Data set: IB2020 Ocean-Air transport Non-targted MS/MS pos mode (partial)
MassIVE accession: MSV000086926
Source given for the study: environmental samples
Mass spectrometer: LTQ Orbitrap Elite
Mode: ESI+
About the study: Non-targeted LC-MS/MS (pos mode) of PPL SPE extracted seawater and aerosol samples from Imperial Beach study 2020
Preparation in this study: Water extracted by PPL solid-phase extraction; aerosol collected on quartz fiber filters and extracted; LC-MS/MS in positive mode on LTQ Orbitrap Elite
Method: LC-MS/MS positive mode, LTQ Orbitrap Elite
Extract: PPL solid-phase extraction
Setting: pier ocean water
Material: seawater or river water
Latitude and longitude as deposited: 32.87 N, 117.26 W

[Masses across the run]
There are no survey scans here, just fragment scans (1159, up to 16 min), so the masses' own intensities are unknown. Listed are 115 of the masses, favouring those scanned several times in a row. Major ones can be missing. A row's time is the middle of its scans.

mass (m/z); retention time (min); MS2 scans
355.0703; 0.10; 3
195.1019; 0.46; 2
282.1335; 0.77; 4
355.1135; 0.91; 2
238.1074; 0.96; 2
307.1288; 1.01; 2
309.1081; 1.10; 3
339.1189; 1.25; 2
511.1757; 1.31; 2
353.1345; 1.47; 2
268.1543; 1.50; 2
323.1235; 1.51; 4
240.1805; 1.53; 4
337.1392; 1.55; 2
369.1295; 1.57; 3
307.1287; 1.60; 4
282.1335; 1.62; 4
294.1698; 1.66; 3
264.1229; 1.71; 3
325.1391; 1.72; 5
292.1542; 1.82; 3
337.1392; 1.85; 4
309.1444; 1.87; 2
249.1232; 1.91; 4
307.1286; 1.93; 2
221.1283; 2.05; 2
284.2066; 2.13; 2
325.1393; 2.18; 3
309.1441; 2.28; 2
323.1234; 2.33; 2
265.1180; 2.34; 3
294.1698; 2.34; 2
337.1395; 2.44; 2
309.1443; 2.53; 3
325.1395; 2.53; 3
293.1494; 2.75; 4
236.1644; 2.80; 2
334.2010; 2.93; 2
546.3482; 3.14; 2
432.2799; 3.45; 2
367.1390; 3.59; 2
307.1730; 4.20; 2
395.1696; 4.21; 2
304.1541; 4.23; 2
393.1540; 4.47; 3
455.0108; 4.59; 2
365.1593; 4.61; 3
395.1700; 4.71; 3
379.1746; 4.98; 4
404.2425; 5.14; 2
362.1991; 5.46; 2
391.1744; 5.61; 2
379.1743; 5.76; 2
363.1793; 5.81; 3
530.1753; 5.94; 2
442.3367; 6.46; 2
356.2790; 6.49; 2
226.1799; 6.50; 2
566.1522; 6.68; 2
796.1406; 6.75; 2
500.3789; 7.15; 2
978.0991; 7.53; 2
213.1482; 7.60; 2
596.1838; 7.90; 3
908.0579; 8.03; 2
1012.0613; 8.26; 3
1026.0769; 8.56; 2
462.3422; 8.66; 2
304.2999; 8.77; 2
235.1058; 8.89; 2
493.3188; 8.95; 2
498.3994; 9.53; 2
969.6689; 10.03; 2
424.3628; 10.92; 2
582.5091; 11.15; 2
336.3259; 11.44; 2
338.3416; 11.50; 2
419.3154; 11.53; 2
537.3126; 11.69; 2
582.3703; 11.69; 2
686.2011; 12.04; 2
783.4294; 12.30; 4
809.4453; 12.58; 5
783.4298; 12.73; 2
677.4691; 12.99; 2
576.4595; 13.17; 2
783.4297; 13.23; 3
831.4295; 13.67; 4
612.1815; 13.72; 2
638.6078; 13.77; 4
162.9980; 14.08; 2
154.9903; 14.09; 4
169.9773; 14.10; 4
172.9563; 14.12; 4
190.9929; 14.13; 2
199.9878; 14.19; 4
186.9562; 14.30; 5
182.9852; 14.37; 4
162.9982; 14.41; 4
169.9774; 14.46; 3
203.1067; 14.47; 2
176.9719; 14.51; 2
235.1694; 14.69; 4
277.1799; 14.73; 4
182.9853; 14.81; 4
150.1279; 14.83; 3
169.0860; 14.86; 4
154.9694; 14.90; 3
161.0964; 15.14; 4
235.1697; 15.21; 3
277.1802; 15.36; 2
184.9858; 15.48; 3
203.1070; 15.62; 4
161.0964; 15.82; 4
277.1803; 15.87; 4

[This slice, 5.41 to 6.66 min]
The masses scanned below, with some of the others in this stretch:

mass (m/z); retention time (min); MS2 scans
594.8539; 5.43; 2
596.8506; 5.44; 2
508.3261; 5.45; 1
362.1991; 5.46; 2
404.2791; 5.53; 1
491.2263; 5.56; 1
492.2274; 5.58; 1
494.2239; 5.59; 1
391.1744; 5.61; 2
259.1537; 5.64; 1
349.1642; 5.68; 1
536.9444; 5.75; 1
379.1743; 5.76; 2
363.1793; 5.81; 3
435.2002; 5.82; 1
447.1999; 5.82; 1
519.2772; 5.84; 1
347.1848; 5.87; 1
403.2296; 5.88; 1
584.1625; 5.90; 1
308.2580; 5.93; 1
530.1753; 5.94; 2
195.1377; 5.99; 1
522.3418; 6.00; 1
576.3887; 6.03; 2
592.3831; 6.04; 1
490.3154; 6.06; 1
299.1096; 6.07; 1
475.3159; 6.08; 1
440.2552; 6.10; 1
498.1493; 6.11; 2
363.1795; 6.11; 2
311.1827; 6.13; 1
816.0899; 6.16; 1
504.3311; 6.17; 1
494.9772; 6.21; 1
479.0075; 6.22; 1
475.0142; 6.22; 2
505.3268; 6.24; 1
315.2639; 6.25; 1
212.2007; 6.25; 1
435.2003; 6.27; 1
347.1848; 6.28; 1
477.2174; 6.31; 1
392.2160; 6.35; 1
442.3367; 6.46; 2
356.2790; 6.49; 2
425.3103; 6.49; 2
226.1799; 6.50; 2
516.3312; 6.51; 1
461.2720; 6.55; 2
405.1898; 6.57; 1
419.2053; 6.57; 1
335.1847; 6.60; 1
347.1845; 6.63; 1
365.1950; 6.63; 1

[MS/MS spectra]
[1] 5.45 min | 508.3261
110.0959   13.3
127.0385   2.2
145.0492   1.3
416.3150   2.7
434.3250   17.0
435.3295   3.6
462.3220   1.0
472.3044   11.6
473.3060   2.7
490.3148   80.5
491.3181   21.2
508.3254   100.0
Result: Composition C28H46NO7+; not identified further.
Peak assignments: 110.0959: C7H12N+; 434.3250: C26H44NO4+ (loss of C2H2O3); 472.3044: C28H42NO5+ (loss of 2 H2O); 490.3148: C28H44NO6+ (loss of H2O); 508.3254: C28H46NO7+ (precursor)

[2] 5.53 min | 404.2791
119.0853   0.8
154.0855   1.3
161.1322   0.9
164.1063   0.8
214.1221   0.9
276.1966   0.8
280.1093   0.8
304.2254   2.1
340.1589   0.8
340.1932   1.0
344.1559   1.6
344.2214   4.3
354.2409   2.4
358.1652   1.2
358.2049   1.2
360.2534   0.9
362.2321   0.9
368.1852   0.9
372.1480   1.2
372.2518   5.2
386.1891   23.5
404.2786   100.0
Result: Tentative composition C24H38NO4+.

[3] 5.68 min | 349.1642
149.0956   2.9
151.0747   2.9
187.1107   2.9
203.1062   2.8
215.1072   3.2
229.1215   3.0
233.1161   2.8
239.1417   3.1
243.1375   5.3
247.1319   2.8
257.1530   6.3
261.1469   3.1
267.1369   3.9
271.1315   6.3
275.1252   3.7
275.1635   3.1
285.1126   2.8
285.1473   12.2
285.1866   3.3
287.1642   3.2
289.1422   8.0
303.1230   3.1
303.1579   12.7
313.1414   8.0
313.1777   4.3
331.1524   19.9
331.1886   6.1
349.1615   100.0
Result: C19H25O6+; most likely C19H24O6 as [M+H]+. No structure assigned.
Peak assignments: 149.0956: C10H13O+; 151.0747: C9H11O2+ (loss of C10H14O4); 187.1107: C13H15O+ (loss of C6H10O5); 203.1062: C13H15O2+ (loss of C6H10O4); 229.1215: C15H17O2+ (loss of C4H8O4); 233.1161: C14H17O3+ (loss of C5H8O3); 239.1417: C17H19O+ (loss of C2H6O5); 243.1375: C16H19O2+ (loss of C3H6O4); 247.1319: C15H19O3+ (loss of C4H6O3); 257.1530: C17H21O2+ (loss of C2H4O4); 261.1469: C16H21O3+ (loss of C3H4O3); 267.1369: C18H19O2+; 271.1315: C17H19O3+ (loss of C2H6O3); 275.1635: C17H23O3+ (loss of C2H2O3); 285.1473: C18H21O3+ (loss of CH2O2 + H2O); 289.1422: C17H21O4+ (loss of C2H4O2); 303.1579: C18H23O4+ (loss of CH2O2); 313.1414: C19H21O4+ (loss of 2 H2O); 331.1524: C19H23O5+ (loss of H2O); 349.1615: C19H25O6+ (precursor)

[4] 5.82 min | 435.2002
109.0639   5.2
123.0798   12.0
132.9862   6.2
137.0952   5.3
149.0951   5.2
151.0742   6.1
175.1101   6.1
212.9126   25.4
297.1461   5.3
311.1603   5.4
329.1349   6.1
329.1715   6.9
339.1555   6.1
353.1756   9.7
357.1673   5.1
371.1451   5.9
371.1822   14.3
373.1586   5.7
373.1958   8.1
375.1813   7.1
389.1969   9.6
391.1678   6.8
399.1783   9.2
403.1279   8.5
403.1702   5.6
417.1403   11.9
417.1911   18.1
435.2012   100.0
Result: Tentative composition C23H31O8+.

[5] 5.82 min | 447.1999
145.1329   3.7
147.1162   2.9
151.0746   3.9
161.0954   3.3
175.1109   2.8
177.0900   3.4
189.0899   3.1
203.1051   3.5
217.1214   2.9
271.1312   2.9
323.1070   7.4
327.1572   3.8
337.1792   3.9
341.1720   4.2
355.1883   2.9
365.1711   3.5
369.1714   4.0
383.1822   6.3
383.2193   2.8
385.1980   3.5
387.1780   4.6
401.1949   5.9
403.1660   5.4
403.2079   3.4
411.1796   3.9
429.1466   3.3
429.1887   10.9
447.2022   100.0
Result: Tentative composition C24H31O8+.
Peak assignments: 147.1162: C11H15+; 151.0746: C9H11O2+; 161.0954: C11H13O+; 175.1109: C12H15O+; 177.0900: C11H13O2+; 189.0899: C12H13O2+; 203.1051: C13H15O2+; 217.1214: C14H17O2+; 271.1312: C17H19O3+ (loss of C7H12O5); 327.1572: C20H23O4+ (loss of C4H8O4); 337.1792: C22H25O3+ (loss of C2H6O5); 355.1883: C22H27O4+ (loss of C2H4O4); 387.1780: C22H27O6+ (loss of C2H4O2); 401.1949: C23H29O6+ (loss of CH2O2); 411.1796: C24H27O6+ (loss of 2 H2O); 429.1887: C24H29O7+ (loss of H2O); 447.2022: C24H31O8+ (precursor)

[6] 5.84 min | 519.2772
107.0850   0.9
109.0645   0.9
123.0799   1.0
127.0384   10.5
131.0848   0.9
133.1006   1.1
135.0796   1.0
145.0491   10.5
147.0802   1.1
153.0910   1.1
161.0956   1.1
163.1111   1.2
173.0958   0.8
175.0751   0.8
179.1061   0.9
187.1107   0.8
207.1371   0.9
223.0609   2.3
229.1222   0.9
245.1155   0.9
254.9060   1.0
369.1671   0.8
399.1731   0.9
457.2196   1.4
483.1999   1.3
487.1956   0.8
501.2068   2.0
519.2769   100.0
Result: Tentative composition C23H44NaO11+. Another ion of the same compound would help confirm this.
Peak assignments: 107.0850: C8H11+; 109.0645: C7H9O+; 123.0799: C8H11O+; 127.0384: C6H7O3+; 131.0848: C10H11+; 133.1006: C10H13+; 135.0796: C9H11O+; 145.0491: C6H9O4+; 147.0802: C10H11O+; 153.0910: C9H13O2+; 161.0956: C11H13O+; 163.1111: C11H15O+; 173.0958: C12H13O+; 175.0751: C11H11O2+; 179.1061: C11H15O2+; 187.1107: C13H15O+; 207.1371: C13H19O2+; 229.1222: C15H17O2+; 245.1155: C15H17O3+; 519.2769: C23H44NaO11+ (precursor)

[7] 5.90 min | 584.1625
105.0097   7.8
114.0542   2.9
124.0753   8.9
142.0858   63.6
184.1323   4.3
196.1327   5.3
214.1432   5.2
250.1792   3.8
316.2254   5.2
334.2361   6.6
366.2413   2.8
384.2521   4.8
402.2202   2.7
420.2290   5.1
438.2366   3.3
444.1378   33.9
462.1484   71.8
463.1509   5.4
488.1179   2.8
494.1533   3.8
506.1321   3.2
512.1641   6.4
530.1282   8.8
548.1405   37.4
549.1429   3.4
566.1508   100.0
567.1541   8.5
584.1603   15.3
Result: Mass differences fit H2O to 566.1508, 2 H2O to 548.1405. By mass alone: 142.0858 C7H12NO2+, 124.0753 C7H10NO+.

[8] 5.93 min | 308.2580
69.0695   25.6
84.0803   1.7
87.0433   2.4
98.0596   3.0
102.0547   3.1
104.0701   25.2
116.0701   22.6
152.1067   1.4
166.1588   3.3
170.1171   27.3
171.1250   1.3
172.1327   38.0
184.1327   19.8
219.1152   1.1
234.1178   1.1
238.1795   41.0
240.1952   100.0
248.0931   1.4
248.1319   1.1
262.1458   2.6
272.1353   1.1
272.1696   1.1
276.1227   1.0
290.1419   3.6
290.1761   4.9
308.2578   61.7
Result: Composition C19H34NO2+; not identified further.
Peak assignments: 69.0695: C5H9+; 104.0701: C4H10NO2+; 116.0701: C5H10NO2+ (loss of C14H24); 170.1171: C9H16NO2+ (loss of C10H18); 172.1327: C9H18NO2+ (loss of C10H16); 184.1327: C10H18NO2+ (loss of C9H16); 238.1795: C14H24NO2+ (loss of C5H10); 240.1952: C14H26NO2+ (loss of C5H8); 308.2578: C19H34NO2+ (precursor)

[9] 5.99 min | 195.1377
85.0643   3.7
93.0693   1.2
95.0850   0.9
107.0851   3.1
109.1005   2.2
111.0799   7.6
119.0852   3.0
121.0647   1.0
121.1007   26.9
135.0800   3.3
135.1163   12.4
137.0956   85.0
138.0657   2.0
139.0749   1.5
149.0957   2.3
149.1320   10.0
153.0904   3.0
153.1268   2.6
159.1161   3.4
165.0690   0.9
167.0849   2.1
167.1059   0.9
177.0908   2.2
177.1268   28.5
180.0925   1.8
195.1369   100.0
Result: Composition C12H19O2+; not identified further.
Peak assignments: 85.0643: C5H9O+ (loss of C7H10O); 111.0799: C7H11O+ (loss of C5H8O); 121.1007: C9H13+ (loss of C3H6O2); 135.1163: C10H15+ (loss of C2H4O2); 137.0956: C9H13O+ (loss of C3H6O); 149.1320: C11H17+ (loss of CH2O2); 177.1268: C12H17O+ (loss of H2O); 195.1369: C12H19O2+ (precursor)

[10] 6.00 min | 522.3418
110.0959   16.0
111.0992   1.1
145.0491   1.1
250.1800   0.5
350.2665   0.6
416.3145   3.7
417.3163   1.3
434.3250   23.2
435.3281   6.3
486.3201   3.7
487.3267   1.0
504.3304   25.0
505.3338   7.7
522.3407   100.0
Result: Tentative composition C29H48NO7+.
Peak assignments: 110.0959: C7H12N+; 145.0491: C6H9O4+; 416.3145: C26H42NO3+ (loss of C3H6O4); 434.3250: C26H44NO4+ (loss of C3H4O3); 486.3201: C29H44NO5+ (loss of 2 H2O); 504.3304: C29H46NO6+ (loss of H2O); 522.3407: C29H48NO7+ (precursor)

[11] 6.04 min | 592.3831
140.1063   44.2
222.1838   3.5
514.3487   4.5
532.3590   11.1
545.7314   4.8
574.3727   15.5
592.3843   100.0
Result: Composition C33H54NO8+; not identified further.
Peak assignments: 140.1063: C8H14NO+; 222.1838: C14H24NO+; 514.3487: C28H50O8+•; 574.3727: C33H52NO7+ (loss of H2O); 592.3843: C33H54NO8+ (precursor)

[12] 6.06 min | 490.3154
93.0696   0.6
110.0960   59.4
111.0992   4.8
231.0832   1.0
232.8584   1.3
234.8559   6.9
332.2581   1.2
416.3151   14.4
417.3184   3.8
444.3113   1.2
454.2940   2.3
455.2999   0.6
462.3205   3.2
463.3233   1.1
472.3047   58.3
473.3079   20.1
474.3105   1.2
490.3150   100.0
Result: Tentative composition C28H44NO6+.
Peak assignments: 110.0960: C7H12N+; 416.3151: C26H42NO3+ (loss of C2H2O3); 462.3205: C27H44NO5+ (loss of CO); 472.3047: C28H42NO5+ (loss of H2O); 490.3150: C28H44NO6+ (precursor)
Chance of each structure for C28H43NO6 [M+H]+: Borrelidin, CC1CC(C)CC(C)C(O)C(C#N)=CC=CCC(C2CCCC2C(=O)O)OC(=O)CC(O)C(C)C1: 18%; none of these: 82%

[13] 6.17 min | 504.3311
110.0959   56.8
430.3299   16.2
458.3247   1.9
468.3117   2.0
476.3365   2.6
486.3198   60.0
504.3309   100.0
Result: C29H46NO6+; most likely C29H45NO6 as [M+H]+. No structure assigned.
Peak assignments: 110.0959: C7H12N+; 430.3299: C27H44NO3+ (loss of C2H2O3); 476.3365: C28H46NO5+ (loss of CO); 486.3198: C29H44NO5+ (loss of H2O); 504.3309: C29H46NO6+ (precursor)

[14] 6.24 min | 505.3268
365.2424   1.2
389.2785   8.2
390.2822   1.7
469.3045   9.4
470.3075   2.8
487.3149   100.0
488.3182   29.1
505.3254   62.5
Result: Composition C28H45N2O6+; not identified further.
Peak assignments: 389.2785: C23H37N2O3+ (loss of C5H8O3); 469.3045: C28H41N2O4+ (loss of 2 H2O); 487.3149: C28H43N2O5+ (loss of H2O); 505.3254: C28H45N2O6+ (precursor)

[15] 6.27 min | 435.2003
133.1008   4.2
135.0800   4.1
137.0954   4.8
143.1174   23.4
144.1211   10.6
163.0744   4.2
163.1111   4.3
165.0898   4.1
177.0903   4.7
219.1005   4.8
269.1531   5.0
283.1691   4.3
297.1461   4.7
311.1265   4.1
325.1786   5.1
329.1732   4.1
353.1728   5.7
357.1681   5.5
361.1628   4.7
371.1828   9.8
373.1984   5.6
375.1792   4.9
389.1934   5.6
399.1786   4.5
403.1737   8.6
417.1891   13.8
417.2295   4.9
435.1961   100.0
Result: Mass differences fit H2O to 417.1891, CH4O to 403.1737, CH2O2 to 389.1934, CH2O2 + H2O to 371.1828. By mass alone: 163.1111 C11H15O+, 143.1174 C7H15N2O+, 137.0954 C9H13O+, 135.0800 C9H11O+, 133.1008 C10H13+.

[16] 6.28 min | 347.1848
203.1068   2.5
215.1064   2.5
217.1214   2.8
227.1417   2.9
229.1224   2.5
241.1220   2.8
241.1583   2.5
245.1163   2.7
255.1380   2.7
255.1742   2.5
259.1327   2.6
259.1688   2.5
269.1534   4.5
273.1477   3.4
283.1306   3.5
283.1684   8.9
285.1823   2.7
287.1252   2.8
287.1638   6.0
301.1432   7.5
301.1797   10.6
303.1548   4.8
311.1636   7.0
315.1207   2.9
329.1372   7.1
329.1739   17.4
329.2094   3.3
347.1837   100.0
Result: C20H27O5+; most likely C20H26O5 as [M+H]+. No structure assigned.
Peak assignments: 203.1068: C13H15O2+ (loss of C7H12O3); 215.1064: C14H15O2+ (loss of C6H12O3); 217.1214: C14H17O2+ (loss of C6H10O3); 227.1417: C16H19O+ (loss of C4H8O4); 229.1224: C15H17O2+ (loss of C5H10O3); 241.1220: C16H17O2+ (loss of C4H10O3); 241.1583: C17H21O+ (loss of C3H6O4); 245.1163: C15H17O3+ (loss of C5H10O2); 255.1742: C18H23O+ (loss of C2H4O4); 259.1327: C16H19O3+ (loss of C4H8O2); 259.1688: C17H23O2+ (loss of C3H4O3); 269.1534: C18H21O2+ (loss of C2H6O3); 273.1477: C17H21O3+ (loss of C3H6O2); 283.1684: C19H23O2+ (loss of CH2O2 + H2O); 287.1638: C18H23O3+ (loss of C2H4O2); 301.1432: C18H21O4+ (loss of C2H6O); 301.1797: C19H25O3+ (loss of CH2O2); 311.1636: C20H23O3+ (loss of 2 H2O); 329.1739: C20H25O4+ (loss of H2O); 347.1837: C20H27O5+ (precursor)

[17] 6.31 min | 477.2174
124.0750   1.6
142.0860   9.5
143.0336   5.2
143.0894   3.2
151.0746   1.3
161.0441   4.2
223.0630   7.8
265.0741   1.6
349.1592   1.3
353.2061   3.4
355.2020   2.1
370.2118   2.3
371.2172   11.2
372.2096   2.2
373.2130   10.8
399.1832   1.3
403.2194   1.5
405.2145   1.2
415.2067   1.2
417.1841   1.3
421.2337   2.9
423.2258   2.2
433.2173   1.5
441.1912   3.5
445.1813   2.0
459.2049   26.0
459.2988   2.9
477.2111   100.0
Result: Mass differences fit H2O to 459.2049. By mass alone: 161.0441 C6H9O5+, 143.0336 C6H7O4+, 142.0860 C7H12NO2+, 124.0750 C7H10NO+.

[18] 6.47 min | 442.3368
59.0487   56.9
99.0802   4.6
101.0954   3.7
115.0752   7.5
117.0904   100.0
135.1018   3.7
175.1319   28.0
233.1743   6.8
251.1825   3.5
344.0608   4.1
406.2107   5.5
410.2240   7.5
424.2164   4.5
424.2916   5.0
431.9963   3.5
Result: [M+NH4]+ of C21H44O8, probably PPG (7), CC(O)COC(C)COC(C)COC(C)COC(C)COC(C)COC(C)CO. Likely class: Organooxygen compounds.
Peak assignments: 59.0487: C3H7O+; 99.0802: C6H11O+; 115.0752: C6H11O2+; 117.0904: C6H13O2+; 175.1319: C9H19O3+; 233.1743: C12H25O4+
Chance of each structure for C21H44O8 [M+NH4]+: PPG (7), CC(O)COC(C)COC(C)COC(C)COC(C)COC(C)COC(C)CO: 84%; CC(O)COCC(C)OCC(C)OCC(C)OCC(C)OCC(C)OCC(C)O: 3%; none of these: 13%

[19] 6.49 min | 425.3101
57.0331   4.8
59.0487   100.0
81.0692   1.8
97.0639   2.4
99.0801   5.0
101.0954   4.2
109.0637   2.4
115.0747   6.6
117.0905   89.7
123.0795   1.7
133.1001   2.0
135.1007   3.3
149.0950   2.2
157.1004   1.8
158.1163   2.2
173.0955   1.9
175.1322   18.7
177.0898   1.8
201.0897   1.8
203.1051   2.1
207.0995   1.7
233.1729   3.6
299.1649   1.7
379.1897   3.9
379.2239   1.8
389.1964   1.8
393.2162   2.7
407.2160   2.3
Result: Appears at about the same time as scan 18, and together they fit one molecule, C21H44O8, as [M+NH4]+ there and [M+H]+ here. Tentative: PPG (7) (C21H44O8, [M+H]+), CC(O)COC(C)COC(C)COC(C)COC(C)COC(C)COC(C)CO, or a close isomer. (Organooxygen compounds).
Peak assignments: 57.0331: C3H5O+; 59.0487: C3H7O+; 99.0801: C6H11O+; 115.0747: C6H11O2+; 117.0905: C6H13O2+; 123.0795: C8H11O+; 175.1322: C9H19O3+; 233.1729: C12H25O4+ (loss of C9H20O4)

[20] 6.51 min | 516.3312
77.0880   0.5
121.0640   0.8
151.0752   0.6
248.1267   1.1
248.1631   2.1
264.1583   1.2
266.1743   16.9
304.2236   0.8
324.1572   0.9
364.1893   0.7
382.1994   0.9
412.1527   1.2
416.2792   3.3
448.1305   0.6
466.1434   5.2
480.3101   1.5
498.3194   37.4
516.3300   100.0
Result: Composition C30H46NO6+; not identified further.
Peak assignments: 248.1631: C15H22NO2+; 266.1743: C15H24NO3+; 416.2792: C25H38NO4+ (loss of C5H8O2); 498.3194: C30H44NO5+ (loss of H2O); 516.3300: C30H46NO6+ (precursor)

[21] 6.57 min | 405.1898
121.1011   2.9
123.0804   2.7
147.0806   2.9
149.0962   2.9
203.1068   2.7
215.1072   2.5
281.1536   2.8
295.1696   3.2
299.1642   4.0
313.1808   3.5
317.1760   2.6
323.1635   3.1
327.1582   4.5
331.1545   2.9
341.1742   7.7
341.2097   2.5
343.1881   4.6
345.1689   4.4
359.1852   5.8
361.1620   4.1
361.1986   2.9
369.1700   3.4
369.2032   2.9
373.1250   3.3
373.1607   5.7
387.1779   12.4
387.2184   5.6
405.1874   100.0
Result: C22H29O7+; most likely C22H28O7 as [M+H]+. No structure assigned. Likely class: Prenol lipids.
Peak assignments: 121.1011: C9H13+; 123.0804: C8H11O+; 147.0806: C10H11O+; 149.0962: C10H13O+; 203.1068: C13H15O2+; 323.1635: C21H23O3+; 327.1582: C20H23O4+ (loss of C2H6O3); 341.1742: C21H25O4+ (loss of CH2O2 + H2O); 343.1881: C21H27O4+ (loss of CH2O3); 345.1689: C20H25O5+ (loss of C2H4O2); 361.1986: C21H29O5+ (loss of CO2); 387.1779: C22H27O6+ (loss of H2O); 405.1874: C22H29O7+ (precursor)

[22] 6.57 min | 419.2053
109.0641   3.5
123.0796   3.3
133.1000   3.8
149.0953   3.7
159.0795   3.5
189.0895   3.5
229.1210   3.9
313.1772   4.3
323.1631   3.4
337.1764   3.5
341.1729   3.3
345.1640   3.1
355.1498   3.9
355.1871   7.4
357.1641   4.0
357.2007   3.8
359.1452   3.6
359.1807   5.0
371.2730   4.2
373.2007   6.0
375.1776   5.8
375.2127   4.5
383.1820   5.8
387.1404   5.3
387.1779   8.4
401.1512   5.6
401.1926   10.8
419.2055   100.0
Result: Composition C23H31O7+; not identified further. A better scan would help confirm this.

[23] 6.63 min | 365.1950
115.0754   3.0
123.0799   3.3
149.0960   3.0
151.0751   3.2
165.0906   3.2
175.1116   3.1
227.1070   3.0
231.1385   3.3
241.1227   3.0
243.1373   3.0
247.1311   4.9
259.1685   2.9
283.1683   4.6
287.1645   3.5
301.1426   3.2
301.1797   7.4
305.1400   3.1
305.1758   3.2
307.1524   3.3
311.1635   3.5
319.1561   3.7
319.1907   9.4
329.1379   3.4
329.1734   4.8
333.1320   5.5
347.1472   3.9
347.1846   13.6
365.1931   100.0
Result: Composition C20H29O6+; not identified further.
Peak assignments: 115.0754: C6H11O2+; 123.0799: C8H11O+; 149.0960: C10H13O+; 151.0751: C9H11O2+; 165.0906: C10H13O2+; 175.1116: C12H15O+ (loss of C8H14O5); 243.1373: C16H19O2+ (loss of C4H10O4); 247.1311: C15H19O3+ (loss of C5H10O3); 259.1685: C17H23O2+ (loss of C3H6O4); 283.1683: C19H23O2+; 301.1426: C18H21O4+; 301.1797: C19H25O3+ (loss of CH2O2 + H2O); 307.1524: C17H23O5+ (loss of C3H6O); 311.1635: C20H23O3+ (loss of 3 H2O); 329.1734: C20H25O4+ (loss of 2 H2O); 347.1846: C20H27O5+ (loss of H2O); 365.1931: C20H29O6+ (precursor)

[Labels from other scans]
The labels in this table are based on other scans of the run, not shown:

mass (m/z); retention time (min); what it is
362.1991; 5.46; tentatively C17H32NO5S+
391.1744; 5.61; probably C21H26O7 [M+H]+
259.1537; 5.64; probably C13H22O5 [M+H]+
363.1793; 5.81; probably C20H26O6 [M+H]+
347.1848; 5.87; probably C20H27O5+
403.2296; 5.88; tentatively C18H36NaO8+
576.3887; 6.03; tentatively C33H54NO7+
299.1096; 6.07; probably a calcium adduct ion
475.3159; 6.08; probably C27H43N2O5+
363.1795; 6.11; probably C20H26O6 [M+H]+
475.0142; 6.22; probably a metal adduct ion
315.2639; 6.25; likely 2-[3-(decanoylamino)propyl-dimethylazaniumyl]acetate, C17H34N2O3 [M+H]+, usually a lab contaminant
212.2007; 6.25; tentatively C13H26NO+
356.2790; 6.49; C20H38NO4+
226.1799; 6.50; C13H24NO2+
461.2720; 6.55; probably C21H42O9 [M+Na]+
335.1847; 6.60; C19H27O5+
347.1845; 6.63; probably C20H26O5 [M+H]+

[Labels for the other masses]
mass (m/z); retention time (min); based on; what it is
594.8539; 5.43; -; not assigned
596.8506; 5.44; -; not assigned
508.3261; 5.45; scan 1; C28H46NO7+
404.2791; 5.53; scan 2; tentatively C24H38NO4+
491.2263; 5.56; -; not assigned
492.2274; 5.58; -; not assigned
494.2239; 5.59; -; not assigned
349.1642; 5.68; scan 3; probably C19H24O6 [M+H]+
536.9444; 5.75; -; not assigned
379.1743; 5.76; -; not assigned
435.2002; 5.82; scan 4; tentatively C23H31O8+
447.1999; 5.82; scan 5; tentatively C24H31O8+
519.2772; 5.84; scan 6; tentatively C23H44NaO11+
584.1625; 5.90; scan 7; not assigned
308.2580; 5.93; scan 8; C19H34NO2+
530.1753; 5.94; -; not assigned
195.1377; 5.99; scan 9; C12H19O2+
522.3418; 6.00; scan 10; tentatively C29H48NO7+
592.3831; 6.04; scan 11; C33H54NO8+
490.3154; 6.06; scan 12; tentatively C28H44NO6+
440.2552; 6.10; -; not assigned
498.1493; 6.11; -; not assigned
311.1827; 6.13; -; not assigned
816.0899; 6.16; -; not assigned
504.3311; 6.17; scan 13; probably C29H45NO6 [M+H]+
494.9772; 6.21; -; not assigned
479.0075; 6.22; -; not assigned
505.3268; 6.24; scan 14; C28H45N2O6+
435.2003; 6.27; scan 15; not assigned
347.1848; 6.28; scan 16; probably C20H26O5 [M+H]+
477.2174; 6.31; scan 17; not assigned
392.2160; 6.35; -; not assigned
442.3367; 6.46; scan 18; likely PPG (7), C21H44O8 [M+NH4]+, usually a lab contaminant
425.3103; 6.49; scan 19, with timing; probably [M+H]+ of the molecule that gives 442.3367 (likely PPG (7)), usually a lab contaminant
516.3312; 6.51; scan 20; C30H46NO6+
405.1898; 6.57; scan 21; probably C22H28O7 [M+H]+
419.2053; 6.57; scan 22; probably C23H31O7+
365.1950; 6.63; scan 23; C20H29O6+

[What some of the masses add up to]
- At 6.46 min, 2 masses probably come from one molecule, likely PPG (7) (C21H44O8), usually a lab contaminant: 442.3367 [M+NH4]+ and 425.3103 [M+H]+.